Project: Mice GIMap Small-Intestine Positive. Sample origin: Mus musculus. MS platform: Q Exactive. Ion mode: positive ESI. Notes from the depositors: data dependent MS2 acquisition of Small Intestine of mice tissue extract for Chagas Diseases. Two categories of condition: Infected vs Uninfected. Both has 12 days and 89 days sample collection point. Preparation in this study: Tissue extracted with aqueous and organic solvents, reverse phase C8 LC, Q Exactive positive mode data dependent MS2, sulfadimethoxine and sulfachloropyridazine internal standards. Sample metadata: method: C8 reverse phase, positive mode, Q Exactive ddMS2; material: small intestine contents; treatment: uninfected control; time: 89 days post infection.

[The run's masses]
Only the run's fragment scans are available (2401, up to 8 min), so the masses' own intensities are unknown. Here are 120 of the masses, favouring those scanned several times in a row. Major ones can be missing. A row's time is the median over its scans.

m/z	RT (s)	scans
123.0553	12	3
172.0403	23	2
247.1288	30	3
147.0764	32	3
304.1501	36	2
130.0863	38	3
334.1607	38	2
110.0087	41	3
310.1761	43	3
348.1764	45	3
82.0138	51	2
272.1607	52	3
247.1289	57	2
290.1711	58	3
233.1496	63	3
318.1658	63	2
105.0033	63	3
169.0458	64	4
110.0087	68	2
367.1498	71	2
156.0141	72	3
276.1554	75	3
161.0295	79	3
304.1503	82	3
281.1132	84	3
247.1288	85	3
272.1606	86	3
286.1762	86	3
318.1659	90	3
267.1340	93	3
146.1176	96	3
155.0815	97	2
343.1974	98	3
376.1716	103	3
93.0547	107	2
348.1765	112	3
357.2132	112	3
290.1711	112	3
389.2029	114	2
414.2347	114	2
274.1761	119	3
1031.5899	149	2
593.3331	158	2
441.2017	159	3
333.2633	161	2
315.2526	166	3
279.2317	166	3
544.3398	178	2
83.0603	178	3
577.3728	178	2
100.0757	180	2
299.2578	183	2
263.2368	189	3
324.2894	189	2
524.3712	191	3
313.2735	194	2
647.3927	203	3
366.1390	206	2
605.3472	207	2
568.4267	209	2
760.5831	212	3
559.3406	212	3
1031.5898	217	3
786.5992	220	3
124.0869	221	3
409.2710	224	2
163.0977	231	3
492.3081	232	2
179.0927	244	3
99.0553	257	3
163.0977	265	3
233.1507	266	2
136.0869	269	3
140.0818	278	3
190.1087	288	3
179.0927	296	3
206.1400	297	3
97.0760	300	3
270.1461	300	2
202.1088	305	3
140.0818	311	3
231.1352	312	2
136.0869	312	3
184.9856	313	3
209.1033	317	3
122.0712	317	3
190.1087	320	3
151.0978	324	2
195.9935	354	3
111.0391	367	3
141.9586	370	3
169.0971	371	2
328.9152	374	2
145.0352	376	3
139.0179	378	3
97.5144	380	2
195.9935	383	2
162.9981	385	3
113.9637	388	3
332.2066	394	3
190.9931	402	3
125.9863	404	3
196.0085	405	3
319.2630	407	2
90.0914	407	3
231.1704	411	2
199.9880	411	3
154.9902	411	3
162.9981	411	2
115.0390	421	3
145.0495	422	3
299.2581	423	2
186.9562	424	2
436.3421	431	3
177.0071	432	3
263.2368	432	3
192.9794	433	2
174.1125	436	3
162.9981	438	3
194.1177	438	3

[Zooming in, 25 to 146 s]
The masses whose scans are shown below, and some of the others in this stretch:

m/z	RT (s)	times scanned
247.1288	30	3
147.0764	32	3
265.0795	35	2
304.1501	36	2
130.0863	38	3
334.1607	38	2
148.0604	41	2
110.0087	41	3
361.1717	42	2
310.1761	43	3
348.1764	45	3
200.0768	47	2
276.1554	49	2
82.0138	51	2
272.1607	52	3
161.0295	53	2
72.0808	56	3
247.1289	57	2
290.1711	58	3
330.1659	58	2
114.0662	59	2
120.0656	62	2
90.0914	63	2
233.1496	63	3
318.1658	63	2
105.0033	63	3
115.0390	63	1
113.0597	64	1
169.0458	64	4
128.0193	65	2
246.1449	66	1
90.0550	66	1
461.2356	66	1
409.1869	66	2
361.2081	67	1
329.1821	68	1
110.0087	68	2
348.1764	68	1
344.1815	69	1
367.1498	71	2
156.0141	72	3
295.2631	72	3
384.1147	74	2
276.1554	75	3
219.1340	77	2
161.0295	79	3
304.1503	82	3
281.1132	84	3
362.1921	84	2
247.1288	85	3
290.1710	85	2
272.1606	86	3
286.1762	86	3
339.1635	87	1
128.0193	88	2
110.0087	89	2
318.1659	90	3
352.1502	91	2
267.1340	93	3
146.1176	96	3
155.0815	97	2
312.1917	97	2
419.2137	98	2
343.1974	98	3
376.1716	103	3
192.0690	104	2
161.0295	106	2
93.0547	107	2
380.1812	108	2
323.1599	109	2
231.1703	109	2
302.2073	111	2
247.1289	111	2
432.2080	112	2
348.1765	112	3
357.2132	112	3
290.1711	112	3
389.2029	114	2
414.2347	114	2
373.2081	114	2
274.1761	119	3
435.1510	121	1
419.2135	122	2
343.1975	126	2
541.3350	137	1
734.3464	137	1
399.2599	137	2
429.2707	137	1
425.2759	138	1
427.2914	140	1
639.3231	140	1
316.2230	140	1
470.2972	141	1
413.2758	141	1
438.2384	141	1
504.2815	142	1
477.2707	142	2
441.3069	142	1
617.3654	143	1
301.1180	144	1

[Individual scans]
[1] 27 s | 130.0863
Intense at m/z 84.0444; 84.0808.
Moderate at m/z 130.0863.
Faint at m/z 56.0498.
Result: [M+H]+ of C6H11NO2; best candidate, uncertain: Pipecolic acid, O=C(O)C1CCCCN1. (p = 0.70). Class: Carboxylic acids and derivatives.
Possible structures for C6H11NO2 [M+H]+ (probability):
  0.70 Pipecolic acid, O=C(O)C1CCCCN1
  0.30 other
Assigned peaks:
  130.0863 precursor
  84.0808 C5H10N+ loss of CH2O2
  84.0444 C4H6NO+ loss of C2H6O
  56.0498 C3H6N+ loss of C3H6O2

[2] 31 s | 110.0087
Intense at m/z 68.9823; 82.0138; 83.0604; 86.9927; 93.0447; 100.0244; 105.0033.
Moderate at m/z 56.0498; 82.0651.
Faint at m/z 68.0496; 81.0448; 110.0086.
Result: Reads as magnesium adduct ion (MgC3H4NO2+). (p = 0.80)

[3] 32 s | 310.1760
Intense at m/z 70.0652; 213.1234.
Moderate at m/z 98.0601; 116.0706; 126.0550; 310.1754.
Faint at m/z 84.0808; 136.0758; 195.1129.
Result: Likely Pro-Pro-Pro, O=C(O)C1CCCN1C(=O)C1CCCN1C(=O)C1CCCN1 or a close isomer (C15H23N3O4, [M+H]+). (p = 0.79). Class: Polypeptides.
Assigned peaks:
  310.1754 precursor
  213.1234 C10H17N2O3+ loss of C5H7NO
  195.1129 C10H15N2O2+ loss of C5H9NO2
  136.0758 C8H10NO+ loss of C7H14N2O3
  126.0550 C6H8NO2+ loss of C9H16N2O2
  116.0706 C5H10NO2+ loss of C10H14N2O2
  98.0601 C5H8NO+
  70.0652 C4H8N+

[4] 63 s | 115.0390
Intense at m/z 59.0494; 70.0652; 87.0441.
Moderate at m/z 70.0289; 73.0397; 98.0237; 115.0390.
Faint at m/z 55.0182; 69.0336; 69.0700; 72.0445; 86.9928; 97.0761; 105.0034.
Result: Losses from the precursor: CO to 87.0441. Fragments with one fitting formula: 87.0441 C4H7O2+, 73.0397 C2H5N2O+, 70.0289 C3H4NO+, 59.0494 C3H7O+, 55.0182 C3H3O+. No formula scored well. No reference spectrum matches.

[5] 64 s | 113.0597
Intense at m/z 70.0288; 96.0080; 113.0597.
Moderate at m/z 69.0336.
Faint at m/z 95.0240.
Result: C6H9O2+; most likely C6H8O2 as [M+H]+. No structure assigned.

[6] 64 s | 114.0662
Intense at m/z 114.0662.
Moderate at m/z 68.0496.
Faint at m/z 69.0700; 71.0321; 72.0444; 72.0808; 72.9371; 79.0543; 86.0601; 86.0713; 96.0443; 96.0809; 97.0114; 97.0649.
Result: Ion formula C4H8N3O+; adduct and structure open.

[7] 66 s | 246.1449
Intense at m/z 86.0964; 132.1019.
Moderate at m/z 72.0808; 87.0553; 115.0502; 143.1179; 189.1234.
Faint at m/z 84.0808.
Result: [M+H]+ of C10H19N3O4; a weak lead is Gly-Gly-Leu, CC(C)CC(NC(=O)CNC(=O)CN)C(=O)O or something close to it. (p = 0.61). Class: Carboxylic acids and derivatives.
Assigned peaks:
  189.1234 C8H17N2O3+ loss of C2H3NO
  143.1179 C7H15N2O+ loss of C3H5NO3
  132.1019 C6H14NO2+ loss of C4H6N2O2
  115.0502 C4H7N2O2+ loss of C6H13NO2
  87.0553 C3H7N2O+ loss of C7H13NO3
  86.0964 C5H12N+ loss of C5H8N2O4
  72.0808 C4H10N+ loss of C6H10N2O4

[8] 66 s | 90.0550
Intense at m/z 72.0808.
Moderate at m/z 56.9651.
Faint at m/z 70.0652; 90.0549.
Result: Ion formula C3H8NO2+; adduct and structure open. Much of the strong signal is not assigned to this ion.

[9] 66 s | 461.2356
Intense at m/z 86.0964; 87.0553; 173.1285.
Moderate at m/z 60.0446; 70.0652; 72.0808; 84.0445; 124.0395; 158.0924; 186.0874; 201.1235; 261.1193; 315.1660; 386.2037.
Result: C18H33N6O8+; most likely C18H32N6O8 as [M+H]+. No structure assigned. (p = 0.70). Class: Polypeptides.
Possible structures for C18H32N6O8 [M+H]+ (probability):
  0.06 CCC(C)C(NC(=O)C(N)CO)C(=O)NC(C)C(=O)NCC(=O)NCC(=O)NCC(=O)O (in silico)
  0.06 CC(C)CC(N)C(=O)NC(CO)C(=O)NCC(=O)NCC(=O)NC(CCC(N)=O)C(=O)O
  0.88 other
Assigned peaks:
  386.2037 C16H28N5O6+ loss of C2H5NO2
  315.1660 C13H23N4O5+ loss of C5H10N2O3
  261.1193 C9H17N4O5+
  201.1235 C9H17N2O3+
  186.0874 C7H12N3O3+
  173.1285 C8H17N2O2+
  158.0924 C6H12N3O2+
  124.0395 C6H6NO2+
  87.0553 C3H7N2O+
  86.0964 C5H12N+
  84.0445 C4H6NO+
  72.0808 C4H10N+
  70.0652 C4H8N+
  60.0446 C2H6NO+

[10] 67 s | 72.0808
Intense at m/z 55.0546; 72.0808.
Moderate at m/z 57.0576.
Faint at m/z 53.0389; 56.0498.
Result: Ion formula C4H10N+; adduct and structure open. May be an in-source fragment. (p = 1.00).
Assigned peaks:
  72.0808 precursor
  56.0498 C3H6N+ loss of CH4
  55.0546 C4H7+ loss of NH3

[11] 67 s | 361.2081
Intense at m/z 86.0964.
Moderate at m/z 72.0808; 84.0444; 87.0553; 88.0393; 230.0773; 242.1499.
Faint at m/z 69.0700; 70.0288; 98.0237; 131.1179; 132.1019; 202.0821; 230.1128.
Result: [M+H]+ of C15H28N4O6; a weak lead is Ile-Gln-Thr, CCC(C)C(N)C(=O)NC(CCC(N)=O)C(=O)NC(C(=O)O)C(C)O or something close to it. (p = 0.51).
Possible structures for C15H28N4O6 [M+H]+ (probability):
  0.25 Ile-Gln-Thr, CCC(C)C(N)C(=O)NC(CCC(N)=O)C(=O)NC(C(=O)O)C(C)O
  0.07 Leu-Gln-Thr, CC(C)CC(N)C(=O)NC(CCC(N)=O)C(=O)NC(C(=O)O)C(C)O
  0.68 other
Assigned peaks:
  242.1499 C11H20N3O3+ loss of C4H9NO3
  230.1128 C9H16N3O4+ loss of C6H13NO2
  230.0773 C8H12N3O5+ loss of C7H17NO
  202.0821 C7H12N3O4+ loss of C8H17NO2
  132.1019 C6H14NO2+
  131.1179 C6H15N2O+
  98.0237 C4H4NO2+
  88.0393 C3H6NO2+
  87.0553 C3H7N2O+
  86.0964 C5H12N+
  84.0444 C4H6NO+
  72.0808 C4H10N+
  70.0288 C3H4NO+
  69.0700 C5H9+

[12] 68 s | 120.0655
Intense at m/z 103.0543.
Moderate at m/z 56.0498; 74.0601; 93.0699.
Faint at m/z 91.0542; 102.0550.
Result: C4H10NO3+; most likely C4H9NO3 as [M+H]+. No structure assigned.

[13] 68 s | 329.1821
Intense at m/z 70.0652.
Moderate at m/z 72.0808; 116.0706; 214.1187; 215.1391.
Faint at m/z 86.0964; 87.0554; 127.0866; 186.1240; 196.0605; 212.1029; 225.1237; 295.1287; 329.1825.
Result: [M+H]+ of C14H24N4O5; a weak lead is Val-Asn-Pro, CC(C)C(N)C(=O)NC(CC(N)=O)C(=O)N1CCCC1C(=O)O or something close to it. (p = 0.65).
Assigned peaks:
  329.1825 precursor
  225.1237 C11H17N2O3+ loss of C3H8N2O2
  215.1391 C10H19N2O3+ loss of C4H6N2O2
  214.1187 C9H16N3O3+ loss of C5H9NO2
  212.1029 C9H14N3O3+ loss of C5H11NO2
  196.0605 C9H10NO4+ loss of C5H15N3O
  186.1240 C8H16N3O2+ loss of C6H9NO3
  127.0866 C6H11N2O+
  116.0706 C5H10NO2+
  87.0554 C3H7N2O+
  86.0964 C5H12N+
  72.0808 C4H10N+
  70.0652 C4H8N+

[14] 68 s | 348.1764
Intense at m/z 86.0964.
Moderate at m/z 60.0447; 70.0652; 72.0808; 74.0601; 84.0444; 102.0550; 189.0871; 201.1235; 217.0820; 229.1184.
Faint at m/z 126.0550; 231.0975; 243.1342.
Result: [M+H]+ of C14H25N3O7; a weak lead is Ile-Asp-Thr, CCC(C)C(N)C(=O)NC(CC(=O)O)C(=O)NC(C(=O)O)C(C)O or something close to it. (p = 0.52). Class: Polypeptides.
Possible structures for C14H25N3O7 [M+H]+ (probability):
  0.35 Ile-Asp-Thr, CCC(C)C(N)C(=O)NC(CC(=O)O)C(=O)NC(C(=O)O)C(C)O
  0.05 Leu-Asp-Thr, CC(C)CC(N)C(=O)NC(CC(=O)O)C(=O)NC(C(=O)O)C(C)O
  0.60 other
Assigned peaks:
  243.1342 C11H19N2O4+ loss of C3H7NO3
  231.0975 C9H15N2O5+ loss of C5H11NO2
  229.1184 C10H17N2O4+ loss of C4H9NO3
  217.0820 C8H13N2O5+ loss of C6H13NO2
  201.1235 C9H17N2O3+ loss of C5H9NO4
  189.0871 C7H13N2O4+ loss of C7H13NO3
  126.0550 C6H8NO2+
  102.0550 C4H8NO2+
  86.0964 C5H12N+
  84.0444 C4H6NO+
  74.0601 C3H8NO+
  72.0808 C4H10N+
  70.0652 C4H8N+
  60.0447 C2H6NO+

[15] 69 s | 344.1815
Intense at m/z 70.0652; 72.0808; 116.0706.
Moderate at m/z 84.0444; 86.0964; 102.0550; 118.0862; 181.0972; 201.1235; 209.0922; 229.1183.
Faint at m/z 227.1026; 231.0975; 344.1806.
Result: [M+H]+ of C15H25N3O6; a weak lead is Glu-Val-Pro, CC(C)C(NC(=O)C(N)CCC(=O)O)C(=O)N1CCCC1C(=O)O or something close to it. (p = 0.58). Class: Carboxylic acids and derivatives.
Assigned peaks:
  344.1806 precursor
  231.0975 C9H15N2O5+ loss of C6H11NO
  229.1183 C10H17N2O4+ loss of C5H9NO2
  227.1026 C10H15N2O4+ loss of C5H11NO2
  209.0922 C10H13N2O3+ loss of C5H13NO3
  201.1235 C9H17N2O3+ loss of C6H9NO3
  181.0972 C9H13N2O2+ loss of C6H13NO4
  118.0862 C5H12NO2+
  116.0706 C5H10NO2+
  102.0550 C4H8NO2+
  86.0964 C5H12N+
  84.0444 C4H6NO+
  72.0808 C4H10N+
  70.0652 C4H8N+

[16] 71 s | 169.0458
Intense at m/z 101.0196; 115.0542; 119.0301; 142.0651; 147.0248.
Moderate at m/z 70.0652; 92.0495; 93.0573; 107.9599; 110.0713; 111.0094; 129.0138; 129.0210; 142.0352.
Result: Losses from the precursor: HCN to 142.0352. No formula scored well. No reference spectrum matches.

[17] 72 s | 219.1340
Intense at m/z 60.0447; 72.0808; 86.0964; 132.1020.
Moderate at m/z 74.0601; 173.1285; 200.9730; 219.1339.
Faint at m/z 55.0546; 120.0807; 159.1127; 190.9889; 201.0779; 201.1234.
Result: C9H19N2O4+; most likely C9H18N2O4 as [M+H]+. No structure assigned. (p = 0.98). Class: Carboxylic acids and derivatives.
Assigned peaks:
  219.1339 precursor
  201.1234 C9H17N2O3+ loss of H2O
  173.1285 C8H17N2O2+ loss of CH2O2
  159.1127 C7H15N2O2+ loss of C2H4O2
  132.1020 C6H14NO2+ loss of C3H5NO2
  120.0807 C8H10N+
  86.0964 C5H12N+ loss of C4H7NO4
  74.0601 C3H8NO+ loss of C6H11NO3
  72.0808 C4H10N+ loss of C5H9NO4
  60.0447 C2H6NO+ loss of C7H13NO3
  55.0546 C4H7+ loss of C5H12N2O4

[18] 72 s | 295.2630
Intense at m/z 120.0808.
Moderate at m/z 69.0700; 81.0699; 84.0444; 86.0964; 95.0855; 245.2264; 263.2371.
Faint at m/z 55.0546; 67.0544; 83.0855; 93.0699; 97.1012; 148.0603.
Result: Losses from the precursor: CH4O to 263.2371. Fragments with one fitting formula: 97.1012 C7H13+, 95.0855 C7H11+, 93.0699 C7H9+, 86.0964 C5H12N+, 84.0444 C4H6NO+, 83.0855 C6H11+, 81.0699 C6H9+, 69.0700 C5H9+, 67.0544 C5H7+, 55.0546 C4H7+. Commonly read as 86.0964 (leucine or isoleucine immonium), though other structures fit. No formula scored well. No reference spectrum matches.

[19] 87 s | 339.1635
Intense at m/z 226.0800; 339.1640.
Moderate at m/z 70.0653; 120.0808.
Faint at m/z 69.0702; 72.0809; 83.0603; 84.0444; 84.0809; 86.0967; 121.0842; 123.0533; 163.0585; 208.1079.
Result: Ion formula probably C13H24N4NaO5+. (p = 0.53).
Assigned peaks:
  339.1640 precursor
  226.0800 C7H13N3NaO4+ loss of C6H11NO
  208.1079 C10H14N3O2+
  163.0585 C5H8N4NaO+ loss of C8H16O4
  123.0533 C4H8N2NaO+
  120.0808 C8H10N+
  86.0967 C5H12N+
  84.0809 C5H10N+
  84.0444 C4H6NO+
  83.0603 C4H7N2+
  72.0809 C4H10N+
  70.0653 C4H8N+
  69.0702 C5H9+

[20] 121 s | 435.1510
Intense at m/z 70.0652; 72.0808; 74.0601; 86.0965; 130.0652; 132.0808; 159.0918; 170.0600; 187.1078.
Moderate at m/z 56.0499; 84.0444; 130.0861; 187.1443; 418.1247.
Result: Likely NC(Cc1c[nH]c2ccccc12)C(=O)NC(CC(=O)O)C(=O)NC(CC(=O)O)C(=O)O or a close isomer (C19H22N4O8, [M+H]+). (p = 0.73).
Assigned peaks:
  418.1247 C19H20N3O8+ loss of NH3
  187.1078 C8H15N2O3+
  170.0600 C11H8NO+
  159.0918 C10H11N2+
  132.0808 C9H10N+
  130.0861 C6H12NO2+
  130.0652 C9H8N+
  86.0965 C5H12N+
  84.0444 C4H6NO+
  74.0601 C3H8NO+
  72.0808 C4H10N+
  70.0652 C4H8N+
  56.0499 C3H6N+

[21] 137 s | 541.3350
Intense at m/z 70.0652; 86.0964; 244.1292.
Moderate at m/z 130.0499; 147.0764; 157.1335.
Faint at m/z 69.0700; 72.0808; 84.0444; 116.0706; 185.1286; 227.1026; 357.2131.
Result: C25H45N6O7+; most likely C25H44N6O7 as [M+H]+. No structure assigned. (p = 0.98). Class: Polypeptides.
Assigned peaks:
  357.2131 C16H29N4O5+ loss of C9H16N2O2
  244.1292 C10H18N3O4+
  227.1026 C10H15N2O4+
  185.1286 C9H17N2O2+
  157.1335 C8H17N2O+
  147.0764 C5H11N2O3+
  130.0499 C5H8NO3+
  86.0964 C5H12N+
  84.0444 C4H6NO+
  70.0652 C4H8N+

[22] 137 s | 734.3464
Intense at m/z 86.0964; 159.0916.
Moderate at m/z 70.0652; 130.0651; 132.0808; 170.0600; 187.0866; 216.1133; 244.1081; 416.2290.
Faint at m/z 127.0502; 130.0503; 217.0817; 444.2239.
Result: Fragments with one fitting formula: 159.0916 C10H11N2+, 132.0808 C9H10N+, 130.0651 C9H8N+, 130.0503 C5H8NO3+, 127.0502 C5H7N2O2+, 86.0964 C5H12N+, 70.0652 C4H8N+. Commonly read as 159.0916 (tryptophan immonium), 130.0651 (indole methylene), 70.0652 (proline immonium), though other structures fit. No formula scored well. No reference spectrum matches.

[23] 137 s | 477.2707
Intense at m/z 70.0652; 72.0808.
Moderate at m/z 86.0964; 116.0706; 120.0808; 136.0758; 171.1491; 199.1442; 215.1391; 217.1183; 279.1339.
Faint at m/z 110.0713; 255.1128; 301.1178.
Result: C24H37N4O6+; most likely C24H36N4O6 as [M+H]+. No structure assigned. (p = 0.95). Class: Polypeptides.
Possible structures for C24H36N4O6 [M+H]+ (probability):
  0.19 CC(C)C(N)C(=O)NC(C(=O)NC(Cc1ccc(O)cc1)C(=O)N1CCCC1C(=O)O)C(C)C (in silico)
  0.81 other
Assigned peaks:
  301.1178 C16H17N2O4+ loss of C8H20N2O2
  279.1339 C14H19N2O4+ loss of C10H18N2O2
  255.1128 C15H15N2O2+
  217.1183 C9H17N2O4+
  215.1391 C10H19N2O3+
  199.1442 C10H19N2O2+
  171.1491 C9H19N2O+
  136.0758 C8H10NO+
  120.0808 C8H10N+
  116.0706 C5H10NO2+
  110.0713 C5H8N3+
  86.0964 C5H12N+
  72.0808 C4H10N+
  70.0652 C4H8N+

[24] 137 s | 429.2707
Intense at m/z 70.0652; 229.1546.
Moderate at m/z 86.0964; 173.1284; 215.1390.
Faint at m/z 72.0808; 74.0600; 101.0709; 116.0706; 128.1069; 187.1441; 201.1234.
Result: C20H37N4O6+; most likely C20H36N4O6 as [M+H]+. No structure assigned. (p = 0.99).
Possible structures for C20H36N4O6 [M+H]+ (probability):
  0.09 CCC(C)C(NC(=O)C1CCCN1C(=O)C(NC(=O)C(N)C(C)O)C(C)C)C(=O)O (in silico)
  0.03 CC(C)CC(NC(=O)C1CCCN1C(=O)C(NC(=O)C(N)C(C)O)C(C)C)C(=O)O (in silico)
  0.88 other
Assigned peaks:
  229.1546 C11H21N2O3+
  215.1390 C10H19N2O3+
  201.1234 C9H17N2O3+
  173.1284 C8H17N2O2+
  116.0706 C5H10NO2+
  101.0709 C4H9N2O+
  86.0964 C5H12N+
  74.0600 C3H8NO+
  72.0808 C4H10N+
  70.0652 C4H8N+

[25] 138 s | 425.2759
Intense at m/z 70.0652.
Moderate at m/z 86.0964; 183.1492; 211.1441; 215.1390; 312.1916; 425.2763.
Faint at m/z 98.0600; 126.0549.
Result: C21H37N4O5+; most likely C21H36N4O5 as [M+H]+. No structure assigned. (p = 1.00). Class: Polypeptides.
Possible structures for C21H36N4O5 [M+H]+ (probability):
  0.12 CCC(C)C(N)C(=O)N1CCCC1C(=O)N1CCCC1C(=O)NC(C(=O)O)C(C)C (in silico)
  0.06 CC(C)CC(N)C(=O)N1CCCC1C(=O)N1CCCC1C(=O)NC(C(=O)O)C(C)C (in silico)
  0.82 other
Assigned peaks:
  425.2763 precursor
  312.1916 C15H26N3O4+ loss of C6H11NO
  215.1390 C10H19N2O3+
  211.1441 C11H19N2O2+
  183.1492 C10H19N2O+
  98.0600 C5H8NO+
  86.0964 C5H12N+
  70.0652 C4H8N+

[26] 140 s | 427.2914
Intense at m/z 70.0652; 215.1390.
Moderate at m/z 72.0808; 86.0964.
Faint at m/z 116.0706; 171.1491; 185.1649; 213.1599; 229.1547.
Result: C21H39N4O5+; most likely C21H38N4O5 as [M+H]+. No structure assigned. (p = 0.99). Class: Polypeptides.
Possible structures for C21H38N4O5 [M+H]+ (probability):
  0.15 CC(C)CC(NC(=O)C(N)C(C)C)C(=O)N1CCCC1C(=O)NC(C(=O)O)C(C)C
  0.07 CCC(C)C(NC(=O)C(N)C(C)C)C(=O)N1CCCC1C(=O)NC(C(=O)O)C(C)C (in silico)
  0.78 other
Assigned peaks:
  229.1547 C11H21N2O3+ loss of C10H18N2O2
  215.1390 C10H19N2O3+
  185.1649 C10H21N2O+
  116.0706 C5H10NO2+
  86.0964 C5H12N+
  72.0808 C4H10N+
  70.0652 C4H8N+

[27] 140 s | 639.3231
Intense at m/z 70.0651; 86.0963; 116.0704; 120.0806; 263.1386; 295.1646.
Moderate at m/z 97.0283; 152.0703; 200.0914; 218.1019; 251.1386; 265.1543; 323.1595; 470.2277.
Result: C30H47N4O11+; most likely C30H46N4O11 as [M+H]+. No structure assigned. (p = 0.96). Class: Carboxylic acids and derivatives.
Possible structures for C30H46N4O11 [M+H]+ (probability):
  0.22 CCC(C)C(NC(=O)C(NCC(=O)C(O)C(O)C(O)CO)C(C)O)C(=O)NC(Cc1ccccc1)C(=O)N1CCCC1C(=O)O (in silico)
  0.78 other
Assigned peaks:
  323.1595 C16H23N2O5+
  295.1646 C15H23N2O4+
  265.1543 C14H21N2O3+
  263.1386 C14H19N2O3+
  251.1386 C13H19N2O3+
  218.1019 C9H16NO5+
  200.0914 C9H14NO4+
  152.0703 C8H10NO2+
  120.0806 C8H10N+
  116.0704 C5H10NO2+
  97.0283 C5H5O2+
  86.0963 C5H12N+
  70.0651 C4H8N+

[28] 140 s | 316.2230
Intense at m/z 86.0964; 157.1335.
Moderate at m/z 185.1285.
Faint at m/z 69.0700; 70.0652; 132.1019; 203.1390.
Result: C15H30N3O4+; most likely C15H29N3O4 as [M+H]+. No structure assigned. (p = 0.99).
Possible structures for C15H29N3O4 [M+H]+ (probability):
  0.08 Ala-Ile-Ile, CCC(C)C(NC(=O)C(NC(=O)C(C)N)C(C)CC)C(=O)O
  0.06 Ala-Ile-Leu, CCC(C)C(NC(=O)C(C)N)C(=O)NC(CC(C)C)C(=O)O
  0.05 Ala-Leu-Ile, CCC(C)C(NC(=O)C(CC(C)C)NC(=O)C(C)N)C(=O)O
  0.03 Ala-Leu-Leu, CC(C)CC(NC(=O)C(CC(C)C)NC(=O)C(C)N)C(=O)O
  0.78 other
Assigned peaks:
  185.1285 C9H17N2O2+ loss of C6H13NO2
  157.1335 C8H17N2O+ loss of C7H13NO3
  132.1019 C6H14NO2+ loss of C9H16N2O2
  86.0964 C5H12N+
  70.0652 C4H8N+

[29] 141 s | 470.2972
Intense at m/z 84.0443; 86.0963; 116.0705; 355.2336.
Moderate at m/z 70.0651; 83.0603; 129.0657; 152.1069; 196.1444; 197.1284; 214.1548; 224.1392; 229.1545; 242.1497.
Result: C22H40N5O6+; most likely C22H39N5O6 as [M+H]+. No structure assigned. (p = 0.99).
Possible structures for C22H39N5O6 [M+H]+ (probability):
  0.23 Gln-Leu-Leu-Pro, CC(C)CC(NC(=O)C(N)CCC(N)=O)C(=O)NC(CC(C)C)C(=O)N1CCCC1C(=O)O
  0.77 other
Assigned peaks:
  355.2336 C17H31N4O4+ loss of C5H9NO2
  242.1497 C11H20N3O3+
  229.1545 C11H21N2O3+
  224.1392 C11H18N3O2+
  214.1548 C10H20N3O2+
  197.1284 C10H17N2O2+
  196.1444 C10H18N3O+
  152.1069 C9H14NO+
  129.0657 C5H9N2O2+
  116.0705 C5H10NO2+
  86.0963 C5H12N+
  84.0443 C4H6NO+
  83.0603 C4H7N2+
  70.0651 C4H8N+

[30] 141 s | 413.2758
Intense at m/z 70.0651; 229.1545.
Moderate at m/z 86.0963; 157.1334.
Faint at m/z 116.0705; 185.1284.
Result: C20H37N4O5+; most likely C20H36N4O5 as [M+H]+. No structure assigned. (p = 0.99). Class: Polypeptides.
Assigned peaks:
  229.1545 C11H21N2O3+ loss of C9H16N2O2
  185.1284 C9H17N2O2+
  157.1334 C8H17N2O+
  116.0705 C5H10NO2+
  86.0963 C5H12N+
  70.0651 C4H8N+

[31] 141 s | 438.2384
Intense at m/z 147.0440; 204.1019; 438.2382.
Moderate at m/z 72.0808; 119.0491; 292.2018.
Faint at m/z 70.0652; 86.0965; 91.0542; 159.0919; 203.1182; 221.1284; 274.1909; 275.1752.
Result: Tentative: Dicoumaroyl Spermidine (C25H31N3O4, [M+H]+), O=C(C=Cc1ccc(O)cc1)NCCCCNCCCNC(=O)C=Cc1ccc(O)cc1, or a close isomer. Class: Benzene and substituted derivatives.
Assigned peaks:
  438.2382 precursor
  292.2018 C16H26N3O2+ loss of C9H6O2
  275.1752 C16H23N2O2+ loss of C9H9NO2
  274.1909 C16H24N3O+ loss of C9H8O3
  221.1284 C12H17N2O2+
  204.1019 C12H14NO2+
  203.1182 C12H15N2O+
  147.0440 C9H7O2+
  119.0491 C8H7O+
  72.0808 C4H10N+

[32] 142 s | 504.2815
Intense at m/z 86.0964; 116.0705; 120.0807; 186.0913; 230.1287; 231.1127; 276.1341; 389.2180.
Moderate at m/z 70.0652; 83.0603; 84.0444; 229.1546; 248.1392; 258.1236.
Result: C25H38N5O6+; most likely C25H37N5O6 as [M+H]+. No structure assigned. (p = 0.99).
Possible structures for C25H37N5O6 [M+H]+ (probability):
  0.09 CCC(C)C(NC(=O)C(Cc1ccccc1)NC(=O)C(N)CCC(N)=O)C(=O)N1CCCC1C(=O)O (in silico)
  0.06 CC(C)CC(NC(=O)C(Cc1ccccc1)NC(=O)C(N)CCC(N)=O)C(=O)N1CCCC1C(=O)O (in silico)
  0.85 other
Assigned peaks:
  389.2180 C20H29N4O4+ loss of C5H9NO2
  276.1341 C14H18N3O3+
  258.1236 C14H16N3O2+
  248.1392 C13H18N3O2+
  231.1127 C13H15N2O2+
  230.1287 C13H16N3O+
  229.1546 C11H21N2O3+
  186.0913 C12H12NO+
  120.0807 C8H10N+
  116.0705 C5H10NO2+
  86.0964 C5H12N+
  84.0444 C4H6NO+
  83.0603 C4H7N2+
  70.0652 C4H8N+

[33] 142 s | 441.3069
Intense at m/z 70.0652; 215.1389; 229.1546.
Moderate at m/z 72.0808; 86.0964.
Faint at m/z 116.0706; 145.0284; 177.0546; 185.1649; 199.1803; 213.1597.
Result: C22H41N4O5+; most likely C22H40N4O5 as [M+H]+. No structure assigned. (p = 0.99). Class: Polypeptides.
Assigned peaks:
  229.1546 C11H21N2O3+
  215.1389 C10H19N2O3+
  213.1597 C11H21N2O2+
  185.1649 C10H21N2O+
  177.0546 C10H9O3+
  116.0706 C5H10NO2+
  86.0964 C5H12N+
  72.0808 C4H10N+
  70.0652 C4H8N+

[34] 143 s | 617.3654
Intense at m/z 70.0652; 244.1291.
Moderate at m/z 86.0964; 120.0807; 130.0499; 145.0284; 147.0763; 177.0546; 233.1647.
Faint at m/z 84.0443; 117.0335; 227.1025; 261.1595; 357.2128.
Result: C31H49N6O7+; most likely C31H48N6O7 as [M+H]+. No structure assigned. (p = 0.98). Class: Polypeptides.
Assigned peaks:
  357.2128 C16H29N4O5+
  261.1595 C15H21N2O2+
  244.1291 C10H18N3O4+
  233.1647 C14H21N2O+
  227.1025 C10H15N2O4+
  177.0546 C10H9O3+
  147.0763 C5H11N2O3+
  145.0284 C9H5O2+
  130.0499 C5H8NO3+
  120.0807 C8H10N+
  117.0335 C8H5O+
  86.0964 C5H12N+
  84.0443 C4H6NO+
  70.0652 C4H8N+

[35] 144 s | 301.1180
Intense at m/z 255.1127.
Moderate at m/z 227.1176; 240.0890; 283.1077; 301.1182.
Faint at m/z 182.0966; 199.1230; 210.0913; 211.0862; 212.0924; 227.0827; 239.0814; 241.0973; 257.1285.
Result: C16H17N2O4+; most likely C16H16N2O4 as [M+H]+. No structure assigned. (p = 0.91).
Assigned peaks:
  301.1182 precursor
  283.1077 C16H15N2O3+ loss of H2O
  255.1127 C15H15N2O2+ loss of CH2O2
  241.0973 C14H13N2O2+ loss of C2H4O2
  240.0890 C14H12N2O2+•
  227.1176 C14H15N2O+ loss of C2H2O3
  212.0924 C10H14NO4+ loss of C6H3N
  210.0913 C14H12NO+ loss of C2H5NO3
  199.1230 C13H15N2+ loss of C3H2O4

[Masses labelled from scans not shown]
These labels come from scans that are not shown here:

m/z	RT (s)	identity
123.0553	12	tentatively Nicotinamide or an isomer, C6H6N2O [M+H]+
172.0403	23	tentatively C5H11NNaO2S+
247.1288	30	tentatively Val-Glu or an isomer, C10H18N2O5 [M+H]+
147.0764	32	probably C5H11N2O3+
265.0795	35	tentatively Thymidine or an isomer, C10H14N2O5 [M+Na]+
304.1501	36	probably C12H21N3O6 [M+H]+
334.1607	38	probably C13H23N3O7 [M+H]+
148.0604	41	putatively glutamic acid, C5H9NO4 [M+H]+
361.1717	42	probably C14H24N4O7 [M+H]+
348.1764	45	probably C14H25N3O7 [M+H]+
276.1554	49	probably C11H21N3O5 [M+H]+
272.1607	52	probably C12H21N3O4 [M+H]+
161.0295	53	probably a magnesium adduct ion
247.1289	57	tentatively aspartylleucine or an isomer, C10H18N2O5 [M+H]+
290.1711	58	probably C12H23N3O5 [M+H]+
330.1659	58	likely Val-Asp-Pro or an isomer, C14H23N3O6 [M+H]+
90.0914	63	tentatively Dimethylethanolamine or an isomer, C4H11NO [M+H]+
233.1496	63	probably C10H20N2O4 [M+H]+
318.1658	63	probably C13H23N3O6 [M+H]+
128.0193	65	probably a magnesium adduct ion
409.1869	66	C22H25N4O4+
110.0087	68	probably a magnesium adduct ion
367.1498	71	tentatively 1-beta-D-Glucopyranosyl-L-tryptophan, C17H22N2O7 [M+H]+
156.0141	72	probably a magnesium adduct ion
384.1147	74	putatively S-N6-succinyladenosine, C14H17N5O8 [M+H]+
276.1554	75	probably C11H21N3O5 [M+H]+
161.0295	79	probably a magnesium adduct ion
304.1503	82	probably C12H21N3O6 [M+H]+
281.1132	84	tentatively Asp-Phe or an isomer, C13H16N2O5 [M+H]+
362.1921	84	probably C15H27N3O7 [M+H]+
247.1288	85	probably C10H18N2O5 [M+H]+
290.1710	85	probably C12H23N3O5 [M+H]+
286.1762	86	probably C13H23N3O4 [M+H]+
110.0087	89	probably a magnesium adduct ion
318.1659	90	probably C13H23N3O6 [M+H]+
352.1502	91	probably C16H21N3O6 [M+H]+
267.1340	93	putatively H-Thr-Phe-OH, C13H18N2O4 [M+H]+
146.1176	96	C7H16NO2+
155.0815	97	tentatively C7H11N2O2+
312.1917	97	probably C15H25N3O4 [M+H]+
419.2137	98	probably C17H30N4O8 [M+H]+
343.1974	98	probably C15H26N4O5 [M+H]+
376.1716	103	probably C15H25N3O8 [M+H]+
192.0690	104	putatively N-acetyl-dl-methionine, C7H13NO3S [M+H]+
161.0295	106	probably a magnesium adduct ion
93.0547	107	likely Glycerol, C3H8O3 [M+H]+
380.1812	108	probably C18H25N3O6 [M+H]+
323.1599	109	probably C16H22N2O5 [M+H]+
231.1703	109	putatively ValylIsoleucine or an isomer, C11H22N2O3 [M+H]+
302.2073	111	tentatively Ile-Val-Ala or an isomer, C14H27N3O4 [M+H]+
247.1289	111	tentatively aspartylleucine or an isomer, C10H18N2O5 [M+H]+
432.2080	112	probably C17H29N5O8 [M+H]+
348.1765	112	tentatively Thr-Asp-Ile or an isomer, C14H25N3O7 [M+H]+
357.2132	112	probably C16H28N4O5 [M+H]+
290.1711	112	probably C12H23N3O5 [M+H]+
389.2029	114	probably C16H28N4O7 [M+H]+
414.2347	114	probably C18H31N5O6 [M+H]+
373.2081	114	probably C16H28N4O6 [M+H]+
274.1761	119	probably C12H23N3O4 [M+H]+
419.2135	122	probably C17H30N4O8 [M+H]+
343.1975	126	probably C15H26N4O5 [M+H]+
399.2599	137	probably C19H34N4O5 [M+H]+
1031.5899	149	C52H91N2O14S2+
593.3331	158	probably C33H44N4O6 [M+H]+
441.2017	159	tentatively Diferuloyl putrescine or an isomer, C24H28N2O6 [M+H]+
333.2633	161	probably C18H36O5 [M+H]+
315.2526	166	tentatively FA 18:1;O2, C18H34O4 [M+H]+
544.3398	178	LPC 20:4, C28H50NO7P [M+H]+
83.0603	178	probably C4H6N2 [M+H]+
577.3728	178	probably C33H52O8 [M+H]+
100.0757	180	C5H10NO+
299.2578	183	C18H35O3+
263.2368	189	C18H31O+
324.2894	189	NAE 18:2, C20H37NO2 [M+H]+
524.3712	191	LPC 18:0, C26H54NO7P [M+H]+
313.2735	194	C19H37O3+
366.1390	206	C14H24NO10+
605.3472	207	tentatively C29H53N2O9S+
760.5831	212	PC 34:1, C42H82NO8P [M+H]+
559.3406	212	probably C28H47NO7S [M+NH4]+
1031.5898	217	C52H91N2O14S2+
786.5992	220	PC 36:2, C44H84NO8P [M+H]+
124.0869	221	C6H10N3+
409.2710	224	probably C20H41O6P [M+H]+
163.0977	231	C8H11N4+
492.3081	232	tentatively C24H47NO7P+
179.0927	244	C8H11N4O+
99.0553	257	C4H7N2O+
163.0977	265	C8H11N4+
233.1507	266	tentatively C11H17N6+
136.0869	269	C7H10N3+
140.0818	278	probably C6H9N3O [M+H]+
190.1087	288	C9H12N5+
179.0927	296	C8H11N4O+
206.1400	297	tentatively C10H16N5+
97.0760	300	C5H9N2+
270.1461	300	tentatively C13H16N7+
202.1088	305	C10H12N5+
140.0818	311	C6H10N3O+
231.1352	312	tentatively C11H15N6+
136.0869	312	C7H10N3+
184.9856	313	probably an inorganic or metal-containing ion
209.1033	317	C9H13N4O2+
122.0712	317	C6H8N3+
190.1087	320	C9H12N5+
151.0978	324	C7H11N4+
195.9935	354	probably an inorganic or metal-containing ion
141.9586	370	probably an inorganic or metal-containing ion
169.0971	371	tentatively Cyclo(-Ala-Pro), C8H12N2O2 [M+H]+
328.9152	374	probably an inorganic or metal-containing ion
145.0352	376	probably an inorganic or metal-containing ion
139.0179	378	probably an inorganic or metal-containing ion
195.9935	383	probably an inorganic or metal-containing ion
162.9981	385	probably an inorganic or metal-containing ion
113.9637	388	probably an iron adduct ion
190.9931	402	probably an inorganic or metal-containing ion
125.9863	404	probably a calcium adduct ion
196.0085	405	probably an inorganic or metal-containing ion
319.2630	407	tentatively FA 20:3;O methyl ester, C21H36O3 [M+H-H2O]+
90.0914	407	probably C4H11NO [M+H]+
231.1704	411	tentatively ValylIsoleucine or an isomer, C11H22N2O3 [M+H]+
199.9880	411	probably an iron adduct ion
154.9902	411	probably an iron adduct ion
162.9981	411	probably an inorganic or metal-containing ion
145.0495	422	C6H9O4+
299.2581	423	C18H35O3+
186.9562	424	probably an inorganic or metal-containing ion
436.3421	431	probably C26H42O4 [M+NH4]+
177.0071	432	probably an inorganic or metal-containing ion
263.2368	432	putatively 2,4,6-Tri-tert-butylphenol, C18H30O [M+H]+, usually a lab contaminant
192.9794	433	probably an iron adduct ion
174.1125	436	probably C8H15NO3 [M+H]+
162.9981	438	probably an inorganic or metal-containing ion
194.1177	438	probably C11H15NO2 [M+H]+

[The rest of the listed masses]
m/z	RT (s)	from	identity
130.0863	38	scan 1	tentatively Pipecolic acid, C6H11NO2 [M+H]+
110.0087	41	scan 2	probably a magnesium adduct ion
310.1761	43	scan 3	likely Pro-Pro-Pro or an isomer, C15H23N3O4 [M+H]+
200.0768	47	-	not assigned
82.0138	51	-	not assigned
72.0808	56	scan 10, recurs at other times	C4H10N+ (perhaps background, or a peak's tail)
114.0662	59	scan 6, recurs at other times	probably C4H8N3O+ (perhaps background, or a peak's tail)
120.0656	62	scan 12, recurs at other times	probably C4H9NO3 [M+H]+ (perhaps background, or a peak's tail)
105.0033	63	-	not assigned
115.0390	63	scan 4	not assigned
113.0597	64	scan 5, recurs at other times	probably C6H8O2 [M+H]+ (perhaps background, or a peak's tail)
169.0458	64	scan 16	not assigned
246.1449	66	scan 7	tentatively Gly-Gly-Leu or an isomer, C10H19N3O4 [M+H]+
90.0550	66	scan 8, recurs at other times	probably C3H8NO2+ (the spectrum may be mixed) (perhaps background, or a peak's tail)
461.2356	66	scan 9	probably C18H32N6O8 [M+H]+
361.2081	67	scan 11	tentatively Ile-Gln-Thr or an isomer, C15H28N4O6 [M+H]+
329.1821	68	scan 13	tentatively Val-Asn-Pro or an isomer, C14H24N4O5 [M+H]+
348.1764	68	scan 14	tentatively Ile-Asp-Thr or an isomer, C14H25N3O7 [M+H]+
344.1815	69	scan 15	tentatively Glu-Val-Pro or an isomer, C15H25N3O6 [M+H]+
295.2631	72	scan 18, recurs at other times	not assigned (perhaps background, or a peak's tail)
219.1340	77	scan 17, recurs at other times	probably C9H18N2O4 [M+H]+ (perhaps background, or a peak's tail)
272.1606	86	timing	probably [M+H-H2O]+ of the molecule that gives 290.1710 (C12H23N3O5)
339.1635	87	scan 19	tentatively C13H24N4NaO5+
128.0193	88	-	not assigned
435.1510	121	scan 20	likely NC(Cc1c[nH]c2ccccc12)C(=O)NC(CC(=O)O)C(=O)NC(CC(=O)O)C(=O)O or an isomer, C19H22N4O8 [M+H]+
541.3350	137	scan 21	probably C25H44N6O7 [M+H]+
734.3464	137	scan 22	not assigned
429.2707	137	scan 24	probably C20H36N4O6 [M+H]+
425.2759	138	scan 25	probably C21H36N4O5 [M+H]+
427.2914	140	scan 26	probably C21H38N4O5 [M+H]+
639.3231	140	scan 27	probably C30H46N4O11 [M+H]+
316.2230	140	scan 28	probably C15H29N3O4 [M+H]+
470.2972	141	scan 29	probably C22H39N5O6 [M+H]+
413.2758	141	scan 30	probably C20H36N4O5 [M+H]+
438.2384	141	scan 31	tentatively Dicoumaroyl Spermidine or an isomer, C25H31N3O4 [M+H]+
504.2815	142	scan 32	probably C25H37N5O6 [M+H]+
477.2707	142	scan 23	probably C24H36N4O6 [M+H]+
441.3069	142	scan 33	probably C22H40N4O5 [M+H]+
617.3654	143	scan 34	probably C31H48N6O7 [M+H]+
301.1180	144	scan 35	probably C16H16N2O4 [M+H]+
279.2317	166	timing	probably [M+H-2H2O]+ of the molecule that gives 315.2526 (tentatively FA 18:1;O2)
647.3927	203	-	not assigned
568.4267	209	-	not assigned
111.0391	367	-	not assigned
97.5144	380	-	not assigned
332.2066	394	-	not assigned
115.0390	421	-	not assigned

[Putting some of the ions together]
- At 85 s, 2 masses probably come from one molecule, C12H23N3O5: 290.1710 [M+H]+ and 272.1606 [M+H-H2O]+.
- At 166 s, 2 masses probably come from one molecule, tentatively FA 18:1;O2 (C18H34O4): 315.2526 [M+H]+ and 279.2317 [M+H-2H2O]+.